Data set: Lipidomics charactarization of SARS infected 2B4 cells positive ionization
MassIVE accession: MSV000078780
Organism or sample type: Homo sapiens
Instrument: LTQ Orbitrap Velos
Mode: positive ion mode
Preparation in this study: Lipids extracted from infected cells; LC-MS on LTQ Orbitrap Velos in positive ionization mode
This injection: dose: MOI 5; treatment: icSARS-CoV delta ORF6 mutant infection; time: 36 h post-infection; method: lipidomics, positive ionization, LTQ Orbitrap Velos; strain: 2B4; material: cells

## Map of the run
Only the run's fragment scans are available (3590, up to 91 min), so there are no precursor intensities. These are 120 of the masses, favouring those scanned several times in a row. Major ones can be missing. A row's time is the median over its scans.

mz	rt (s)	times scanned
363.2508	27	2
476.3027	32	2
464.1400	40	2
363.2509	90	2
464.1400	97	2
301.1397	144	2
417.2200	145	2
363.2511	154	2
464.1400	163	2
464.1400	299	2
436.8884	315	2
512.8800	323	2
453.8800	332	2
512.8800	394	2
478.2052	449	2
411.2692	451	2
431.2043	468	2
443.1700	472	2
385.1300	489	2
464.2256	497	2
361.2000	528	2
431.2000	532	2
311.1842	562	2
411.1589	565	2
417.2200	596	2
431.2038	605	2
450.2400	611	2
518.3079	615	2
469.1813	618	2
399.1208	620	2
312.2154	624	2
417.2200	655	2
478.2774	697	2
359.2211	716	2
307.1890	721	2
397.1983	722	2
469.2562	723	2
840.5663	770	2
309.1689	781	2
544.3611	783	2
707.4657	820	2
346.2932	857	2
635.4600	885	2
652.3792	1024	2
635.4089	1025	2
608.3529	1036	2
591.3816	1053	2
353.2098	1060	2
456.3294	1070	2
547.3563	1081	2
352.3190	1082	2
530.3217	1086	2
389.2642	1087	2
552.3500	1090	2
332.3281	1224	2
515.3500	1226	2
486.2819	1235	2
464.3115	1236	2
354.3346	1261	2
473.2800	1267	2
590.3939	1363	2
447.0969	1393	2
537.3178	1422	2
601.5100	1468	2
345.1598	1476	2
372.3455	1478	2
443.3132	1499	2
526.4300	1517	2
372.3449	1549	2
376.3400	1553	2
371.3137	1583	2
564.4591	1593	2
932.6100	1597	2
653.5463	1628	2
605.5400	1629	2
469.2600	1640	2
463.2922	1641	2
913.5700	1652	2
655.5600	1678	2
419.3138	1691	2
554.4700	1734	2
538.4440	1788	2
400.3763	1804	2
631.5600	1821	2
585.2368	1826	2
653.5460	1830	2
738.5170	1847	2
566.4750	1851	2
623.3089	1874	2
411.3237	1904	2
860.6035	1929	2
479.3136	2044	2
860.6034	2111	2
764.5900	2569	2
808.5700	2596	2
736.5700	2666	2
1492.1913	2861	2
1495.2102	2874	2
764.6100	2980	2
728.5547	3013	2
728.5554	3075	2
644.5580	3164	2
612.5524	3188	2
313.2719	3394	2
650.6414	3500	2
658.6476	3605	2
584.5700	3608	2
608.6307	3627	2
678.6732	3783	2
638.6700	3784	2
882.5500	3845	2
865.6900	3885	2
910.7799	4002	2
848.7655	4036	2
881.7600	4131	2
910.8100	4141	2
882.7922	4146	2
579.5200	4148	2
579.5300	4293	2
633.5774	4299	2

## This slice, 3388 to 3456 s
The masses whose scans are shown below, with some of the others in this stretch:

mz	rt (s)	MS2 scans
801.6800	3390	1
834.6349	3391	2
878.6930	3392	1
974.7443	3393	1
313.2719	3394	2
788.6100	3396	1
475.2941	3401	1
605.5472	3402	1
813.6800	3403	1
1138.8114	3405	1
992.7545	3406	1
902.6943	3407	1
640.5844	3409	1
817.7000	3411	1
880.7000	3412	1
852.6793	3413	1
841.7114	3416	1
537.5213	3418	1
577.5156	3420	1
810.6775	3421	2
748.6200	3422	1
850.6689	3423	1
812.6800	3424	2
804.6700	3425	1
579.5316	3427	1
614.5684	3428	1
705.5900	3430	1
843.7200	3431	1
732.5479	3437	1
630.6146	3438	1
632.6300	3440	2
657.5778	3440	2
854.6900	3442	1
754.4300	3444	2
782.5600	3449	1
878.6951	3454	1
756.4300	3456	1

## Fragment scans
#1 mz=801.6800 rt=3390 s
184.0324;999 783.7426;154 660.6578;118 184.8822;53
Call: Ion formula C46H94N2O6P+; adduct and structure open. A better scan would help confirm this.

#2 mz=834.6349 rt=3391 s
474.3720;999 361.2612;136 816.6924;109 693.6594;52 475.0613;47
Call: Ion formula C49H89NO7P+; adduct and structure open. A better scan would help confirm this.

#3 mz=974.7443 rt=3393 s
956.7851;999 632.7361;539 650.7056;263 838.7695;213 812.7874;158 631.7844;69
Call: Best ion formula, uncertain: C54H104NO13+. A better scan would help confirm this.

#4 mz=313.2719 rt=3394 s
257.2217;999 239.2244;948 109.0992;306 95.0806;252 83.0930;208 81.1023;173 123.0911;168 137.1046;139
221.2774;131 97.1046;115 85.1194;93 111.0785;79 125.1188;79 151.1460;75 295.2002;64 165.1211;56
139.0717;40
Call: Best ion formula, uncertain: C19H37O3+. A better scan would help confirm this. Some main peaks are unassigned, so the spectrum may be mixed.

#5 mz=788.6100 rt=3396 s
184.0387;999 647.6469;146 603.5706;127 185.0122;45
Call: Best ion formula, uncertain: C44H87NO8P+. A better scan would help confirm this.
Peak formulas, by exact mass: 184.0387 = C11H6NO2+

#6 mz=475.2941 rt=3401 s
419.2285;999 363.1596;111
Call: Best ion formula, uncertain: C28H44O4P+. Some main peaks are unassigned, so the spectrum may be mixed.

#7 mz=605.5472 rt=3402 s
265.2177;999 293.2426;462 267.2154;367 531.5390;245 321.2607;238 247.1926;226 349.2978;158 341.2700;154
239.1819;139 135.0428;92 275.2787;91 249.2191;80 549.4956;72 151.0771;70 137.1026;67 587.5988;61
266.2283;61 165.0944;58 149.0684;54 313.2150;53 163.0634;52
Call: Best ion formula, uncertain: C39H73O4+. A better scan would help confirm this.

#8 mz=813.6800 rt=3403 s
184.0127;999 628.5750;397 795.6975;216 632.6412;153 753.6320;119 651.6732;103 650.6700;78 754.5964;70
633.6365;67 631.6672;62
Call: Likely formula C47H93N2O6P ([M+H]+, ion C47H94N2O6P+). Class: Sphingolipids. A better scan would help confirm this.
Peak formulas, by exact mass: 628.5750 = C38H79NO3P+; 651.6732 = C42H87N2O2+

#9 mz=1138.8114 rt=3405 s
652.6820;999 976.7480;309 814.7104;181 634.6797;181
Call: Best ion formula, uncertain: C60H116NO18+. A better scan would help confirm this.

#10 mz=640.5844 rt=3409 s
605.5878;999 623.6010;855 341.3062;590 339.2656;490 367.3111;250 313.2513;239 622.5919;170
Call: Ion formula C39H78NO5+; adduct and structure open. A better scan would help confirm this. Some main peaks are unassigned, so the spectrum may be mixed.

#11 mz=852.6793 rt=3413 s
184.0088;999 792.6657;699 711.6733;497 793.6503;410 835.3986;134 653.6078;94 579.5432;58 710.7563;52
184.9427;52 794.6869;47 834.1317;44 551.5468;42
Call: Best ion formula, uncertain: C50H95NO7P+. A better scan would help confirm this.

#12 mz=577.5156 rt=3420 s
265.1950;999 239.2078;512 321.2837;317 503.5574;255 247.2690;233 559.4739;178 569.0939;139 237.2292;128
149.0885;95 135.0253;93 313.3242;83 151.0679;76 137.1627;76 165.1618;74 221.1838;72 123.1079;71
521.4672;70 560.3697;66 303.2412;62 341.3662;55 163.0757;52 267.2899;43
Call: Best ion formula, uncertain: C37H69O4+.

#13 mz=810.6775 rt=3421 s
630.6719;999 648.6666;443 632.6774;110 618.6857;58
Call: Best ion formula, uncertain: C48H92NO8+. A better scan would help confirm this.

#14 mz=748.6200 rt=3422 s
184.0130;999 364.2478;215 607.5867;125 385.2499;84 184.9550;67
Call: Best ion formula, uncertain: C42H87NO7P+. A better scan would help confirm this.
Peak formulas, by exact mass: 364.2478 = C21H34NO4+

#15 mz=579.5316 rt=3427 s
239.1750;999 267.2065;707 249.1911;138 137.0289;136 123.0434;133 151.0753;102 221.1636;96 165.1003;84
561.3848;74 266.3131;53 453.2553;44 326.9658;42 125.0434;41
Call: Ion formula C37H71O4+; adduct and structure open. A better scan would help confirm this.

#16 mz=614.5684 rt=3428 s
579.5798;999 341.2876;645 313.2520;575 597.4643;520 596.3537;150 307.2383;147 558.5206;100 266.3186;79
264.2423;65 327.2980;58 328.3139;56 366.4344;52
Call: Best ion formula, uncertain: C37H76NO5+. A better scan would help confirm this.

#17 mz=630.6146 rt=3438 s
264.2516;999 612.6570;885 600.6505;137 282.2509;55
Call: Best ion formula, uncertain: C42H80NO2+. A better scan would help confirm this. Some main peaks are unassigned, so the spectrum may be mixed.

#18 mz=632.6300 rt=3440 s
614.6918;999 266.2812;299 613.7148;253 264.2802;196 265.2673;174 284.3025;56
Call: Ion formula C42H82NO2+; adduct and structure open. A better scan would help confirm this. Some main peaks are unassigned, so the spectrum may be mixed.

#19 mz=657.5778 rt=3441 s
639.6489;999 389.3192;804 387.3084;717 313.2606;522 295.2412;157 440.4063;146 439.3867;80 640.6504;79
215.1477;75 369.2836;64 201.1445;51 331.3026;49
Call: Ion formula C43H77O4+; adduct and structure open. A better scan would help confirm this. Some main peaks are unassigned, so the spectrum may be mixed.

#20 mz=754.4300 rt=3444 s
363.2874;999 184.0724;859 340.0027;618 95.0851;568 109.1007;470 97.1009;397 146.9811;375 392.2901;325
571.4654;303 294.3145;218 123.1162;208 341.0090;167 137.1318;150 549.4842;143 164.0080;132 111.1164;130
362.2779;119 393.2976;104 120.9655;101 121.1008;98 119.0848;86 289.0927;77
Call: By mass alone: 137.1318 C10H17+, 123.1162 C9H15+, 121.1008 C9H13+, 119.0848 C9H11+, 111.1164 C8H15+, 109.1007 C8H13+, 97.1009 C7H13+, 95.0851 C7H11+. No confident formula. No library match.

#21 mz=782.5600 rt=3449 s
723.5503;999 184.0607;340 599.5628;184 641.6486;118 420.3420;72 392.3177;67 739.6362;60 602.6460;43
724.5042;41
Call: Tentatively the lipid PC 34:1 (C42H82NO8P, [M+Na]+). A better scan would help confirm this.
Peak formulas, by exact mass: 420.3420 = C24H47NNaO3+

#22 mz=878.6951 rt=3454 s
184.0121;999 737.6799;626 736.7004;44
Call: Best ion formula, uncertain: C52H97NO7P+.
Peak formulas, by exact mass: 737.6799 = C50H89O3+

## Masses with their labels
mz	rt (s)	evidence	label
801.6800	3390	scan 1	probably C46H94N2O6P+
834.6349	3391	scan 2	probably C49H89NO7P+
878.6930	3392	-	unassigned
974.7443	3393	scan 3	tentatively C54H104NO13+
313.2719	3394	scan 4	tentatively C19H37O3+ (the spectrum may be mixed)
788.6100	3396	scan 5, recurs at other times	tentatively C44H87NO8P+ (perhaps background, or a peak's tail)
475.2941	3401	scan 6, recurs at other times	tentatively C28H44O4P+ (the spectrum may be mixed) (perhaps background, or a peak's tail)
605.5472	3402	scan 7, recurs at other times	tentatively C39H73O4+ (perhaps background, or a peak's tail)
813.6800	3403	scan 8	probably C47H93N2O6P [M+H]+
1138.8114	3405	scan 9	tentatively C60H116NO18+
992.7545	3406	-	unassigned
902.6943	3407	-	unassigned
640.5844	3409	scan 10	probably C39H78NO5+ (the spectrum may be mixed)
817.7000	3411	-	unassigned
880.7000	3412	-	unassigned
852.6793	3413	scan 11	tentatively C50H95NO7P+
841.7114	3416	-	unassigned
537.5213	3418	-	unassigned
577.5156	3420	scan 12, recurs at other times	tentatively C37H69O4+ (perhaps background, or a peak's tail)
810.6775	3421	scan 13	tentatively C48H92NO8+
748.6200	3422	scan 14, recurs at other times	tentatively C42H87NO7P+ (perhaps background, or a peak's tail)
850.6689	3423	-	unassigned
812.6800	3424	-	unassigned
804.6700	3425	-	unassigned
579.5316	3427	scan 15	probably C37H71O4+
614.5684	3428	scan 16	tentatively C37H76NO5+
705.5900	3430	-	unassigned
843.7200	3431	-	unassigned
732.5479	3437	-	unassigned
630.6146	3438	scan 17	tentatively C42H80NO2+ (the spectrum may be mixed)
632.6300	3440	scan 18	probably C42H82NO2+ (the spectrum may be mixed)
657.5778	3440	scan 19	probably C43H77O4+ (the spectrum may be mixed)
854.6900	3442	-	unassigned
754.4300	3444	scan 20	unassigned
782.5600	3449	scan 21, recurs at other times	tentatively PC 34:1, C42H82NO8P [M+Na]+ (perhaps background, or a peak's tail)
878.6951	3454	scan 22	tentatively C52H97NO7P+
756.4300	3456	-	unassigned